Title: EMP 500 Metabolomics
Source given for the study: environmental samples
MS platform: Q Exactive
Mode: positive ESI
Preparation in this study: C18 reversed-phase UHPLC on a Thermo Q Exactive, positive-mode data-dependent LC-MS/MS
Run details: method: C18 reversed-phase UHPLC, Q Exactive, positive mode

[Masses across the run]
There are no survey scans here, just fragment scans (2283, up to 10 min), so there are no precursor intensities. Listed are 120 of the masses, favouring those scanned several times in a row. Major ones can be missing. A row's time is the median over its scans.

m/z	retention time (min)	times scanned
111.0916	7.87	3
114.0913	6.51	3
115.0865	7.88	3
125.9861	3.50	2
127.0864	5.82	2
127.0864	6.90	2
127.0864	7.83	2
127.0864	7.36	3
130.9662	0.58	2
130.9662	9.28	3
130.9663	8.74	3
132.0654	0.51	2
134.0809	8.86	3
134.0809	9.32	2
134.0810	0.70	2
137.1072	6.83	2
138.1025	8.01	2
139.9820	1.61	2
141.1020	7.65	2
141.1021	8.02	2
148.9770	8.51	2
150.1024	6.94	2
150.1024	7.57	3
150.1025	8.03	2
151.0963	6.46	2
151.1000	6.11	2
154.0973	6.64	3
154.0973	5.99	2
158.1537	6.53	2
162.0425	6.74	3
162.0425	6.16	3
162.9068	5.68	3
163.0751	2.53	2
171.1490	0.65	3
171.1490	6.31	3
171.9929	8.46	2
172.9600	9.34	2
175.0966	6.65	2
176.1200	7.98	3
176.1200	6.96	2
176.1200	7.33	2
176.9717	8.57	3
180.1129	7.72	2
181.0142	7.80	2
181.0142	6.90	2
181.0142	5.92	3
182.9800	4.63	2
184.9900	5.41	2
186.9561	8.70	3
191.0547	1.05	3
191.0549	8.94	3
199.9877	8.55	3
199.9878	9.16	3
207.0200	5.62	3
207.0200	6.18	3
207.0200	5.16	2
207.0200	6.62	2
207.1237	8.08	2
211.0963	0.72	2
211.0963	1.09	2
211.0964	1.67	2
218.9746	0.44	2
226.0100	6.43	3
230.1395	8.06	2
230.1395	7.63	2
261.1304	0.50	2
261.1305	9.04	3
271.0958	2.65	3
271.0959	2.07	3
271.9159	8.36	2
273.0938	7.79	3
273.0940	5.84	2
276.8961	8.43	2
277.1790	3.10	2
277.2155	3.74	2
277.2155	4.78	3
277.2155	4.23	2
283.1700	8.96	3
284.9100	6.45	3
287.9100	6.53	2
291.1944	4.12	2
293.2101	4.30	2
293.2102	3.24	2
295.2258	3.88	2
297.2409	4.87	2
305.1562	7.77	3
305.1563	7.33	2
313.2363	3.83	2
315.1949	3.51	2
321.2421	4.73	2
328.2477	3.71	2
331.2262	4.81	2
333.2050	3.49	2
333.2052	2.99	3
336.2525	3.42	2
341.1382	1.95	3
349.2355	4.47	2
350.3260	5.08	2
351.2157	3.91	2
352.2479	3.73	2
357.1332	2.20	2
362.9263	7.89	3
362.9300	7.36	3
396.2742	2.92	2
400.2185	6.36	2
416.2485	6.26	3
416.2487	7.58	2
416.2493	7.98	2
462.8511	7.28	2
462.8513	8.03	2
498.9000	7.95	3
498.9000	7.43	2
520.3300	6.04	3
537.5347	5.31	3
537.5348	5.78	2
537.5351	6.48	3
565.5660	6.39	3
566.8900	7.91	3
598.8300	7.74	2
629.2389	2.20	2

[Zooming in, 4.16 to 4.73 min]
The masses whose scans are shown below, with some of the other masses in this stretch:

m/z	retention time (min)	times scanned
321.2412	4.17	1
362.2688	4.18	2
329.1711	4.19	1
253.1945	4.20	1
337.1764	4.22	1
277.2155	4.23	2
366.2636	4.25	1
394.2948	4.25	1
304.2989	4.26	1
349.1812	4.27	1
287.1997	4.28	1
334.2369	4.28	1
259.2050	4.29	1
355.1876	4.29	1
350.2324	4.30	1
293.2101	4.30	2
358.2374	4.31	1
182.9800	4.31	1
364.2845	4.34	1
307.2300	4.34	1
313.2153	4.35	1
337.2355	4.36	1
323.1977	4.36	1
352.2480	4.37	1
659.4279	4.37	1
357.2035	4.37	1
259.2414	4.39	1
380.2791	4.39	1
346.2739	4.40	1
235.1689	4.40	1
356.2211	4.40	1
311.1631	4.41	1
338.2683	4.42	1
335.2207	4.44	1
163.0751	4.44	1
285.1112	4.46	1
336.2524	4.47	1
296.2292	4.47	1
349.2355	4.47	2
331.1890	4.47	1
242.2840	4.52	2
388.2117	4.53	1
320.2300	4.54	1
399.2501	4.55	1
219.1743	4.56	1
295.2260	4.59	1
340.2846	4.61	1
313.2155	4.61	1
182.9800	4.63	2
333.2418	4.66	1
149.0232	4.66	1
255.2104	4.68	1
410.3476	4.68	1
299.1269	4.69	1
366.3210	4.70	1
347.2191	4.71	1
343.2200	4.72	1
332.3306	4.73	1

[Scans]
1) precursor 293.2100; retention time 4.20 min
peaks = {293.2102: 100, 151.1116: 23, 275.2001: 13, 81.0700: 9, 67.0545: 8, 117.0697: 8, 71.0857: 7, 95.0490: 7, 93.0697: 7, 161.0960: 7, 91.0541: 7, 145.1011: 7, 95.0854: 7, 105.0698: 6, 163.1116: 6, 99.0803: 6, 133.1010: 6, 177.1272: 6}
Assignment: Composition C18H29O3+; not identified further. Confidence 1.00. Class: Fatty Acyls.
Peaks:
  293.2102 = C18H29O3+ precursor
  275.2001 = C18H27O2+ (loss of H2O)
  177.1272 = C12H17O+
  163.1116 = C11H15O+
  161.0960 = C11H13O+
  151.1116 = C10H15O+
  145.1011 = C11H13+
  133.1010 = C10H13+
  117.0697 = C9H9+
  105.0698 = C8H9+
  99.0803 = C6H11O+
  95.0854 = C7H11+
  95.0490 = C6H7O+
  93.0697 = C7H9+
  91.0541 = C7H7+
  81.0700 = C6H9+
  71.0857 = C5H11+
  67.0545 = C5H7+

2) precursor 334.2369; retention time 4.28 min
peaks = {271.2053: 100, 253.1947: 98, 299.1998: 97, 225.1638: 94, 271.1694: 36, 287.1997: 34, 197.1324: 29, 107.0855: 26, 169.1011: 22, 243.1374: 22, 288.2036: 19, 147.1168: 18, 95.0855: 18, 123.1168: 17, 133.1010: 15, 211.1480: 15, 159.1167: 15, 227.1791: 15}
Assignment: Composition C20H32NO3+; not identified further. Confidence 1.00.
Peaks:
  299.1998 = C20H27O2+ (loss of H2O + NH3)
  287.1997 = C19H27O2+ (loss of CH5NO)
  271.2053 = C19H27O+ (loss of CH5NO2)
  271.1694 = C18H23O2+
  253.1947 = C19H25+
  227.1791 = C17H23+
  225.1638 = C17H21+
  169.1011 = C13H13+
  159.1167 = C12H15+
  147.1168 = C11H15+
  133.1010 = C10H13+
  123.1168 = C9H15+
  107.0855 = C8H11+
  95.0855 = C7H11+

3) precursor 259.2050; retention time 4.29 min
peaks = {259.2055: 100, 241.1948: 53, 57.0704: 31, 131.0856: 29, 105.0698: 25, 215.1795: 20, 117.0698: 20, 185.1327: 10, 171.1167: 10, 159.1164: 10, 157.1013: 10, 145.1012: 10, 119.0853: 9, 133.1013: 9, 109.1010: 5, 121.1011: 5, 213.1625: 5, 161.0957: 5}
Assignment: Composition C18H27O+; not identified further. Confidence 1.00.
Peaks:
  259.2055 = C18H27O+ precursor
  241.1948 = C18H25+ (loss of H2O)
  215.1795 = C16H23+ (loss of C2H4O)
  185.1327 = C14H17+ (loss of C4H10O)
  171.1167 = C13H15+ (loss of C5H12O)
  161.0957 = C11H13O+ (loss of C7H14)
  159.1164 = C12H15+
  157.1013 = C12H13+
  145.1012 = C11H13+
  133.1013 = C10H13+
  131.0856 = C10H11+
  121.1011 = C9H13+
  119.0853 = C9H11+
  117.0698 = C9H9+
  109.1010 = C8H13+
  105.0698 = C8H9+
  57.0704 = C4H9+

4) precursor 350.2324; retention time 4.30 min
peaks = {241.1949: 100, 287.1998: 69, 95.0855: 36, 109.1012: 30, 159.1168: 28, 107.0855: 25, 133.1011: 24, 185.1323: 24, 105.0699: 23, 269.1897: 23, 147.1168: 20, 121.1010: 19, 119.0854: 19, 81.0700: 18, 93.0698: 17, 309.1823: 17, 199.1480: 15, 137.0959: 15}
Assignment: C20H32NO4+; most likely C20H28O4 as [M+NH4]+. No structure assigned. Confidence 0.99.
Structure candidates for C20H28O4 [M+NH4]+, most likely first:
  Gibberellin A12, C=C1CC23CC1CCC2C1(C)CCCC(C)(C(=O)O)C1C3C(=O)O, p=0.13
  other, p=0.87
Peaks:
  287.1998 = C19H27O2+ (loss of CH5NO2)
  269.1897 = C19H25O+
  241.1949 = C18H25+
  199.1480 = C15H19+
  185.1323 = C14H17+
  159.1168 = C12H15+
  147.1168 = C11H15+
  137.0959 = C9H13O+
  133.1011 = C10H13+
  121.1010 = C9H13+
  119.0854 = C9H11+
  109.1012 = C8H13+
  107.0855 = C8H11+
  105.0699 = C8H9+
  95.0855 = C7H11+
  93.0698 = C7H9+
  81.0700 = C6H9+

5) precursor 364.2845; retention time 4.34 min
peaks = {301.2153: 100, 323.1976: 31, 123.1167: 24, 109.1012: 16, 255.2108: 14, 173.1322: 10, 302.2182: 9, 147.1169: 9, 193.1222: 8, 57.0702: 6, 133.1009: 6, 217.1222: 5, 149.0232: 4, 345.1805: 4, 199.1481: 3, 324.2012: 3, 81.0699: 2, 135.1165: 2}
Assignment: C22H38NO3+; most likely C22H34O3 as [M+NH4]+. No structure assigned. Confidence 0.78. Class: Prenol lipids.
Structure candidates for C22H34O3 [M+NH4]+, most likely first:
  Coronarin D ethyl ether, C=C1CCC2C(C)(C)CCCC2(C)C1CC=C1CC(OCC)OC1=O, p=0.14
  other, p=0.86
Peaks:
  301.2153 = C20H29O2+
  255.2108 = C19H27+
  193.1222 = C12H17O2+
  173.1322 = C13H17+
  149.0232 = C8H5O3+
  147.1169 = C11H15+
  133.1009 = C10H13+
  123.1167 = C9H15+
  109.1012 = C8H13+
  57.0702 = C4H9+

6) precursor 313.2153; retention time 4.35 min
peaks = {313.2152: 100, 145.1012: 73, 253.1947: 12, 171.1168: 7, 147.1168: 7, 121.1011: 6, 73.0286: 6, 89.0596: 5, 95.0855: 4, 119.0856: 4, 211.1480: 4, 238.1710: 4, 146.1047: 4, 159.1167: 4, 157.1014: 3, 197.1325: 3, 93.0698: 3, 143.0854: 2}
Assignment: Composition C21H29O2+; not identified further. Confidence 0.99.
Peaks:
  313.2152 = C21H29O2+ precursor
  253.1947 = C19H25+ (loss of C2H4O2)
  211.1480 = C16H19+
  171.1168 = C13H15+
  159.1167 = C12H15+
  157.1014 = C12H13+
  147.1168 = C11H15+
  145.1012 = C11H13+
  121.1011 = C9H13+
  119.0856 = C9H11+
  95.0855 = C7H11+
  73.0286 = C3H5O2+

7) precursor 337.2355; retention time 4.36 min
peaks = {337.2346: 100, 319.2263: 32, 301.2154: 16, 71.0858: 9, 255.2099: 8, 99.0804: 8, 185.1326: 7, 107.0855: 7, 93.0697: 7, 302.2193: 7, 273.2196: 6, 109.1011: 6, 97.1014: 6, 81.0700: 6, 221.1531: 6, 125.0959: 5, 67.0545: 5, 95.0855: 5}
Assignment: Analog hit: FA 18:2;O3 | [M+H-2H2O]+ | delta +44.0262 | +C2H4O. That gives C20H33O4+. The scaffold is a hypothesis.
Peaks:
  337.2346 = C20H33O4+ precursor
  319.2263 = C20H31O3+ (loss of H2O)
  301.2154 = C20H29O2+ (loss of 2 H2O)
  125.0959 = C8H13O+
  109.1011 = C8H13+
  107.0855 = C8H11+
  99.0804 = C6H11O+
  97.1014 = C7H13+
  95.0855 = C7H11+
  93.0697 = C7H9+
  81.0700 = C6H9+
  67.0545 = C5H7+

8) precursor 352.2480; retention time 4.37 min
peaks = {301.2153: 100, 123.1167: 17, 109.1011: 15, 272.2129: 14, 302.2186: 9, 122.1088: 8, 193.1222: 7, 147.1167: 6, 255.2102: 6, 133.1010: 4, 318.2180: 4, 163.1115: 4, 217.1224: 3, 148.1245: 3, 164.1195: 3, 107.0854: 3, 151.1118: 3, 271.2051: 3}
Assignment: Tentative composition C20H34NO4+.

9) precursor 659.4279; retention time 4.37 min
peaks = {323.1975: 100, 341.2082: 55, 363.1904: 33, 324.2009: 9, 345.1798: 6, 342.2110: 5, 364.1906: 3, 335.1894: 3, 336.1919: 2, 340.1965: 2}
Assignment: Tentative composition C40H60NaO6+. Confidence 0.83.
Peaks:
  341.2082 = C20H30NaO3+
  323.1975 = C20H28NaO2+

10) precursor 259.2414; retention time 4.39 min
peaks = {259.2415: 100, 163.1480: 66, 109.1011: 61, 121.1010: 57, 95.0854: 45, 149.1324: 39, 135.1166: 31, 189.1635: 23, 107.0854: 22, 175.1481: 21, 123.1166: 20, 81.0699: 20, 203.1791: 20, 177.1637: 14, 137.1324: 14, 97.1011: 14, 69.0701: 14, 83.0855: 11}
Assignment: Composition C19H31+; not identified further. Confidence 1.00.
Peaks:
  259.2415 = C19H31+ precursor
  203.1791 = C15H23+ (loss of C4H8)
  189.1635 = C14H21+ (loss of C5H10)
  177.1637 = C13H21+ (loss of C6H10)
  175.1481 = C13H19+ (loss of C6H12)
  163.1480 = C12H19+ (loss of C7H12)
  149.1324 = C11H17+
  137.1324 = C10H17+
  135.1166 = C10H15+
  123.1166 = C9H15+
  121.1010 = C9H13+
  109.1011 = C8H13+
  107.0854 = C8H11+
  97.1011 = C7H13+
  95.0854 = C7H11+
  83.0855 = C6H11+
  81.0699 = C6H9+
  69.0701 = C5H9+

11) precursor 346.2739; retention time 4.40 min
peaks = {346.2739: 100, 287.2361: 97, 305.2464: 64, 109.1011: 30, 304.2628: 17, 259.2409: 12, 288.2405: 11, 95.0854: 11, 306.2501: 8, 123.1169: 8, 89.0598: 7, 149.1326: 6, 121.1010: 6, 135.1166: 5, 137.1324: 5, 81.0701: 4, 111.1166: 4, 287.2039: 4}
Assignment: Neutral losses: C2H2O to 304.2628. Ranked ion formulas (unconfirmed): C22H36NO2+ 0.66. Top candidate: [M+H]+ of C22H35NO2. If C22H36NO2+: fragments: 305.2464 C20H33O2+, 304.2628 C20H34NO+, 287.2361 C20H31O+, 259.2409 C19H31+, 149.1326 C11H17+, 137.1324 C10H17+, 135.1166 C10H15+, 123.1169 C9H15+, 121.1010 C9H13+, 111.1166 C8H15+, 109.1011 C8H13+, 95.0854 C7H11+, 81.0701 C6H9+.

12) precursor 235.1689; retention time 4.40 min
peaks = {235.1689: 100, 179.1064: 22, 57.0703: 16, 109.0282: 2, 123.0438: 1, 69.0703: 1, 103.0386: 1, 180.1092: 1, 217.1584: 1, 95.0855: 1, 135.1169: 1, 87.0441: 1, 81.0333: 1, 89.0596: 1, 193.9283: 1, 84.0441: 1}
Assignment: Composition C15H23O2+; not identified further. Confidence 1.00.
Peaks:
  235.1689 = C15H23O2+ precursor
  179.1064 = C11H15O2+ (loss of C4H8)
  123.0438 = C7H7O2+
  109.0282 = C6H5O2+
  69.0703 = C5H9+
  57.0703 = C4H9+

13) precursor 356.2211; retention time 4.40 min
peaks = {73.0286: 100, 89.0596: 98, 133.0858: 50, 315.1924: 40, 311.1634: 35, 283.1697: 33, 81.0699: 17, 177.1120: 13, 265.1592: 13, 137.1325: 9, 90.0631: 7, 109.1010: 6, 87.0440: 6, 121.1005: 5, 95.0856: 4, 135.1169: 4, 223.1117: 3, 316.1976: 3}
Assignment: Tentative composition C22H30NO3+. Confidence 0.79.
Peaks:
  311.1634 = C20H23O3+ (loss of C2H7N)
  283.1697 = C19H23O2+ (loss of C3H7NO)
  265.1592 = C19H21O+ (loss of C3H9NO2)
  137.1325 = C10H17+
  121.1005 = C9H13+
  109.1010 = C8H13+
  87.0440 = C4H7O2+
  81.0699 = C6H9+
  73.0286 = C3H5O2+

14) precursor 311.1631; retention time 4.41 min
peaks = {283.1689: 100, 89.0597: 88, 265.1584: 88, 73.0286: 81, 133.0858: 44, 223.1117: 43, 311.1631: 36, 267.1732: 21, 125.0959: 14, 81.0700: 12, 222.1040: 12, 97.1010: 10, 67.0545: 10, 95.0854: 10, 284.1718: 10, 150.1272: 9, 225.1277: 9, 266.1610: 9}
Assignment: Composition C20H23O3+; not identified further. Confidence 0.96.
Peaks:
  311.1631 = C20H23O3+ precursor
  283.1689 = C19H23O2+ (loss of CO)
  267.1732 = C19H23O+ (loss of CO2)
  265.1584 = C19H21O+ (loss of CH2O2)
  225.1277 = C16H17O+ (loss of C4H6O2)
  223.1117 = C16H15O+ (loss of C4H8O2)
  222.1040 = C16H14O+•
  125.0959 = C8H13O+
  97.1010 = C7H13+
  95.0854 = C7H11+
  81.0700 = C6H9+
  73.0286 = C3H5O2+
  67.0545 = C5H7+

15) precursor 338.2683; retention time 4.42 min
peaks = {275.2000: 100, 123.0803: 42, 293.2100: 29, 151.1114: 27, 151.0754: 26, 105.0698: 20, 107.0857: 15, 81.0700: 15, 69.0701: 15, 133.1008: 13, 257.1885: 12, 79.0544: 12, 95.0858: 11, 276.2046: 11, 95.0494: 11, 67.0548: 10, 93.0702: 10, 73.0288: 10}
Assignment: Composition C20H36NO3+; not identified further. Confidence 0.99.
Peaks:
  293.2100 = C18H29O3+ (loss of C2H7N)
  275.2000 = C18H27O2+
  151.1114 = C10H15O+
  151.0754 = C9H11O2+
  133.1008 = C10H13+
  123.0803 = C8H11O+
  107.0857 = C8H11+
  105.0698 = C8H9+
  95.0858 = C7H11+
  95.0494 = C6H7O+
  93.0702 = C7H9+
  81.0700 = C6H9+
  79.0544 = C6H7+
  73.0288 = C3H5O2+
  69.0701 = C5H9+
  67.0548 = C5H7+

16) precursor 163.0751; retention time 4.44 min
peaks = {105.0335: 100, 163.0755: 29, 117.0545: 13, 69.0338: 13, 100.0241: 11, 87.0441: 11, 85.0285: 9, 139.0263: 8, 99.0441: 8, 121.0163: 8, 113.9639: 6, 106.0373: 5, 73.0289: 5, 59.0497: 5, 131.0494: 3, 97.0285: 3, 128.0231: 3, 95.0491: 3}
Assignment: C10H11O2+; most likely C10H10O2 as [M+H]+. No structure assigned. Confidence 0.90.
Structure candidates for C10H10O2 [M+H]+, most likely first:
  Benzoylacetone, CC(=O)CC(=O)c1ccccc1, p=0.25
  Allyl benzoate, C=CCOC(=O)c1ccccc1, p=0.20
  1-(7-methoxycyclohepta-1,3,4,6-tetraen-1-yl)ethanone, COC1=CC=C=CC=C1C(C)=O, p=0.11
  3-hydroxy-1-phenylbut-3-en-1-one, C=C(O)CC(=O)c1ccccc1, p=0.07
  other, p=0.37
Peaks:
  163.0755 = C10H11O2+ precursor
  105.0335 = C7H5O+ (loss of C3H6O)
  99.0441 = C5H7O2+ (loss of C5H4)
  87.0441 = C4H7O2+ (loss of C6H4)
  85.0285 = C4H5O2+ (loss of C6H6)
  73.0289 = C3H5O2+ (loss of C7H6)
  69.0338 = C4H5O+ (loss of C6H6O)
  59.0497 = C3H7O+

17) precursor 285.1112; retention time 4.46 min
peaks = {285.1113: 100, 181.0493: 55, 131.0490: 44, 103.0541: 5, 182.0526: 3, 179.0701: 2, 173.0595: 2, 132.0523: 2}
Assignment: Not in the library, but it fragments like Pinocembrin (O=C1CC(c2ccccc2)Oc2cc(O)cc(O)c21) offset by +28.0313 = +C2H4. Formula C17H16O4, [M+H]+.
Peaks:
  285.1113 = C17H17O4+ precursor
  181.0493 = C9H9O4+
  179.0701 = C10H11O3+
  173.0595 = C11H9O2+
  131.0490 = C9H7O+
  103.0541 = C8H7+

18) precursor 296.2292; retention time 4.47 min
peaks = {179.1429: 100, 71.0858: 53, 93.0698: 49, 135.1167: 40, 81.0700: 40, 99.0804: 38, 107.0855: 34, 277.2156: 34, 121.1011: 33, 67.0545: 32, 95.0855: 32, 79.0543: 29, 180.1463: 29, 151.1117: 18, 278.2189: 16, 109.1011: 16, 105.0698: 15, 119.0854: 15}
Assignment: Tentatively the lipid FA 18:3;O (C18H30O3, [M+H]+). What was isolated is the M+1 isotope of that ion. Confidence 0.52.

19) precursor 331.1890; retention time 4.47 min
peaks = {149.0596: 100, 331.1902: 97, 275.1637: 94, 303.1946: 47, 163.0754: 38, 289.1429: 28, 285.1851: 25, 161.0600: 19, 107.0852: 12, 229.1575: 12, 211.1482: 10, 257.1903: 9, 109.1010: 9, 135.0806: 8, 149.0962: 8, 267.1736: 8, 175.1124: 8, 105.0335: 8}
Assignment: Composition C20H27O4+; not identified further. Confidence 0.99.
Peaks:
  331.1902 = C20H27O4+ precursor
  303.1946 = C19H27O3+ (loss of CO)
  289.1429 = C17H21O4+ (loss of C3H6)
  285.1851 = C19H25O2+ (loss of CH2O2)
  275.1637 = C17H23O3+ (loss of C3H4O)
  267.1736 = C19H23O+ (loss of CH2O2 + H2O)
  257.1903 = C18H25O+ (loss of C2H2O3)
  211.1482 = C16H19+
  175.1124 = C12H15O+
  163.0754 = C10H11O2+
  161.0600 = C10H9O2+
  149.0962 = C10H13O+
  149.0596 = C9H9O2+
  135.0806 = C9H11O+
  109.1010 = C8H13+
  107.0852 = C8H11+
  105.0335 = C7H5O+

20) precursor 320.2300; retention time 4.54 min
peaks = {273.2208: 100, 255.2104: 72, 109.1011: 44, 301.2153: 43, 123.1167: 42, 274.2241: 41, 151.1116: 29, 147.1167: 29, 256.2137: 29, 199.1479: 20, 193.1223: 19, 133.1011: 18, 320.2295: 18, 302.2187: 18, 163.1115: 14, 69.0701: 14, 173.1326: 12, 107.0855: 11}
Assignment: Low-mass fragments fit 151.1116 C10H15O+, 123.1167 C9H15+, 109.1011 C8H13+, 107.0855 C8H11+, 69.0701 C5H9+.

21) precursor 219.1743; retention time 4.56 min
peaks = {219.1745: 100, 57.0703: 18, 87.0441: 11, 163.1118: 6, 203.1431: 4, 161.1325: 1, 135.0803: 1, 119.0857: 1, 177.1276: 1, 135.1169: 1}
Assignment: C15H23O+; most likely C15H22O as [M+H]+. No structure assigned. Confidence 0.94.
Structure candidates, most likely first:
  3,5-Di-tert-butylbenzaldehyde, CC(C)(C)c1cc(C=O)cc(C(C)(C)C)c1 as [M+H]+, p=0.35
  3,5-Di-tert-butyl-4-hydroxybenzyl alcohol, CC(C)(C)c1cc(CO)cc(C(C)(C)C)c1O as [M+H-H2O]+, p=0.08
  other, p=0.57
Peaks:
  219.1745 = C15H23O+ precursor
  203.1431 = C14H19O+ (loss of CH4)
  177.1276 = C12H17O+ (loss of C3H6)
  163.1118 = C11H15O+ (loss of C4H8)
  161.1325 = C12H17+ (loss of C3H6O)
  135.1169 = C10H15+ (loss of C5H8O)
  135.0803 = C9H11O+ (loss of C6H12)
  119.0857 = C9H11+
  57.0703 = C4H9+

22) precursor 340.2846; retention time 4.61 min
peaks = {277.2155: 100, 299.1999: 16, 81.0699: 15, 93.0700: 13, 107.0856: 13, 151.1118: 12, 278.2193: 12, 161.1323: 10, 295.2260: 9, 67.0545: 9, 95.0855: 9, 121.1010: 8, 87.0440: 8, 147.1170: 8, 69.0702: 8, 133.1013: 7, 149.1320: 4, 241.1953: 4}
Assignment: C20H38NO3+; most likely C20H34O3 as [M+NH4]+. No structure assigned. Confidence 0.91.
Peaks:
  295.2260 = C18H31O3+ (loss of C2H7N)
  277.2155 = C18H29O2+
  241.1953 = C18H25+
  161.1323 = C12H17+
  151.1118 = C10H15O+
  149.1320 = C11H17+
  147.1170 = C11H15+
  133.1013 = C10H13+
  121.1010 = C9H13+
  107.0856 = C8H11+
  95.0855 = C7H11+
  93.0700 = C7H9+
  87.0440 = C4H7O2+
  81.0699 = C6H9+
  69.0702 = C5H9+
  67.0545 = C5H7+

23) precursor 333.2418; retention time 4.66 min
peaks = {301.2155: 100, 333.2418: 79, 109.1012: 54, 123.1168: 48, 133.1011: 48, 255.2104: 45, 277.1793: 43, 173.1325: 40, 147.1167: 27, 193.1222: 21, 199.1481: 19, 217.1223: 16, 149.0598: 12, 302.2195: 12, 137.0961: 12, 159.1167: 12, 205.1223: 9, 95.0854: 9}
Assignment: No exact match. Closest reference: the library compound, CC(C)CC(=O)OCC1(O)CC23CCC4C(C)(C(=O)O)CCCC4(C)C2CCC1C3 ([M+H-H2O]+ 403.2843), shifted by -70.0419 (-C4H6O). Ion formula C21H33O3+. Treat the relationship as a lead only.
Peaks:
  333.2418 = C21H33O3+ precursor
  301.2155 = C20H29O2+ (loss of CH4O)
  255.2104 = C19H27+ (loss of C2H6O3)
  205.1223 = C13H17O2+
  199.1481 = C15H19+
  193.1222 = C12H17O2+
  173.1325 = C13H17+
  159.1167 = C12H15+
  147.1167 = C11H15+
  137.0961 = C9H13O+
  133.1011 = C10H13+
  123.1168 = C9H15+
  109.1012 = C8H13+
  95.0854 = C7H11+

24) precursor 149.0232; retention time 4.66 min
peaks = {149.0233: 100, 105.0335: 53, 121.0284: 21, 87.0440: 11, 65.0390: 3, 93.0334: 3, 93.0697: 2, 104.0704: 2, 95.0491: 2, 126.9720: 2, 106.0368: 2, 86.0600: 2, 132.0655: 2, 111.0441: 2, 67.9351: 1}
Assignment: Composition C8H5O3+; not identified further. Confidence 0.99.
Peaks:
  149.0233 = C8H5O3+ precursor
  121.0284 = C7H5O2+ (loss of CO)
  105.0335 = C7H5O+ (loss of CO2)
  93.0334 = C6H5O+ (loss of C2O2)
  65.0390 = C5H5+ (loss of C3O3)

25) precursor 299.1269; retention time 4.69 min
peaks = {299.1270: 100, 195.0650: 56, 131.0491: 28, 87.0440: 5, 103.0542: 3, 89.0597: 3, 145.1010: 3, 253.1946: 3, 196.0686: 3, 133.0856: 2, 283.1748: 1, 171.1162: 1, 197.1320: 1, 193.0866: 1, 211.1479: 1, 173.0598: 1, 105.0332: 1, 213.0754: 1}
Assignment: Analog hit: 5-hydroxy-7-methoxy-2-phenyl-2,3-dihydrochromen-4-one | COc1cc(O)c2c(c1)OC(c1ccccc1)CC2=O | [M+H]+ | delta +28.0313 | +C2H4. So [M+H]+ of C18H18O4. The link is tentative.
Peaks:
  299.1270 = C18H19O4+ precursor
  211.1479 = C16H19+ (loss of C2O4)
  197.1320 = C15H17+
  195.0650 = C10H11O4+
  193.0866 = C11H13O3+
  173.0598 = C11H9O2+
  171.1162 = C13H15+
  145.1010 = C11H13+
  131.0491 = C9H7O+
  105.0332 = C7H5O+
  103.0542 = C8H7+

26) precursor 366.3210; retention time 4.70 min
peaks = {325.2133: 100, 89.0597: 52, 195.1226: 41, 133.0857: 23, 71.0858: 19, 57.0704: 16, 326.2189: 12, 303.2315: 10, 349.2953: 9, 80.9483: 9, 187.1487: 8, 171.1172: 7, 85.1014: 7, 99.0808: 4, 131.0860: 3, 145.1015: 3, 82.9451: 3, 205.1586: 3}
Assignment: C19H44NO5+; most likely C19H40O5 as [M+NH4]+. No structure assigned. Confidence 0.87. Class: Organooxygen compounds. This scan alone may not settle the call.
Structure candidates for C19H40O5 [M+NH4]+, most likely first:
  2-[2-[2-(2-undecoxyethoxy)ethoxy]ethoxy]ethanol, CCCCCCCCCCCOCCOCCOCCOCCO, p=0.40
  other, p=0.60
Peaks:
  349.2953 = C19H41O5+ (loss of NH3)
  195.1226 = C8H19O5+
  187.1487 = C14H19+
  99.0808 = C6H11O+
  85.1014 = C6H13+
  71.0858 = C5H11+
  57.0704 = C4H9+

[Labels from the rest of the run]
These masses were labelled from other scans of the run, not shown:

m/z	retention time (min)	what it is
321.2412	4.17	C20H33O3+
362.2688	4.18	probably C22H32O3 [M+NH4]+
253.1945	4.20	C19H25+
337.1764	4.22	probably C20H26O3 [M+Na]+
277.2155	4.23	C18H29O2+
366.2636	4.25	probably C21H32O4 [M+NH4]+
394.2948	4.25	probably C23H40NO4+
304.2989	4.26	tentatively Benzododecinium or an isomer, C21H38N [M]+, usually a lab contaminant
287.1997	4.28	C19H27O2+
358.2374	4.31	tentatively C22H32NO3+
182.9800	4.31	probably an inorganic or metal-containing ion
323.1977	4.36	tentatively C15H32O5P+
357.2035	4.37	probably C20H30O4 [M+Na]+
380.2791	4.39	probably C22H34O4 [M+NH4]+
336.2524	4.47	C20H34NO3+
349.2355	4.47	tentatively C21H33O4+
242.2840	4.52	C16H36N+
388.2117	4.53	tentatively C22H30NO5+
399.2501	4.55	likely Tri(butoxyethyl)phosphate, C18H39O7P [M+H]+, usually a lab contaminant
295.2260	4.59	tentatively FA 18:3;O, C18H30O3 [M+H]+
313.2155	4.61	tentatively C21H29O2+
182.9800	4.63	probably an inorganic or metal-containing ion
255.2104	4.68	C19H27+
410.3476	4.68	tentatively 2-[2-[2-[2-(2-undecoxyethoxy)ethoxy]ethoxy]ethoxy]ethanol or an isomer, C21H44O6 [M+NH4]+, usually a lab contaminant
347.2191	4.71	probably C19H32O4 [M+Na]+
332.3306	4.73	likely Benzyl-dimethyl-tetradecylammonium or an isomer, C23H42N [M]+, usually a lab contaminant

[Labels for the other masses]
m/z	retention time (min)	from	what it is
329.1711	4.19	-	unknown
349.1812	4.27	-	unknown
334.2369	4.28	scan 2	C20H32NO3+
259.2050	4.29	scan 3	C18H27O+
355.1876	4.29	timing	probably [M+Na]+ of the molecule that gives 350.2324 (C20H28O4)
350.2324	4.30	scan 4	probably C20H28O4 [M+NH4]+
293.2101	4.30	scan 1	C18H29O3+
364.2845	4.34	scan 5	probably C22H34O3 [M+NH4]+
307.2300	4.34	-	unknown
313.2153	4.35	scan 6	C21H29O2+
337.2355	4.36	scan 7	C20H33O4+
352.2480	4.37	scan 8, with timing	probably [M+NH4]+ of the molecule that gives 357.2035 (C20H30O4)
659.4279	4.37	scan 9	tentatively C40H60NaO6+
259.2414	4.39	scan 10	C19H31+
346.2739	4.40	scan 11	unknown
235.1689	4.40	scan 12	C15H23O2+
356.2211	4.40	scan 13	tentatively C22H30NO3+
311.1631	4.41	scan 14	C20H23O3+
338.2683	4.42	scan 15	C20H36NO3+
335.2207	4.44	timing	probably [M+H]+ of the molecule that gives 357.2035 (C20H30O4)
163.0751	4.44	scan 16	probably C10H10O2 [M+H]+
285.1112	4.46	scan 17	probably C17H16O4 [M+H]+
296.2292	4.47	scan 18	perhaps an isotope peak of C18H31O3+
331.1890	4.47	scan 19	C20H27O4+
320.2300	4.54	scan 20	unknown
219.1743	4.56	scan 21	probably C15H22O [M+H]+
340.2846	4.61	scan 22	probably C20H34O3 [M+NH4]+
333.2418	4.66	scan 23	C21H33O3+
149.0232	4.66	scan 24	C8H5O3+
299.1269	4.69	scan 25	probably C18H18O4 [M+H]+
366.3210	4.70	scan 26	probably C19H40O5 [M+NH4]+
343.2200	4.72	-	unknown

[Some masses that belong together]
- At 4.30 min, 2 masses probably come from one molecule, C20H28O4: 350.2324 [M+NH4]+ and 355.1876 [M+Na]+.
- At 4.37 min, 3 masses probably come from one molecule, C20H30O4: 357.2035 [M+Na]+, 335.2207 [M+H]+ and 352.2480 [M+NH4]+.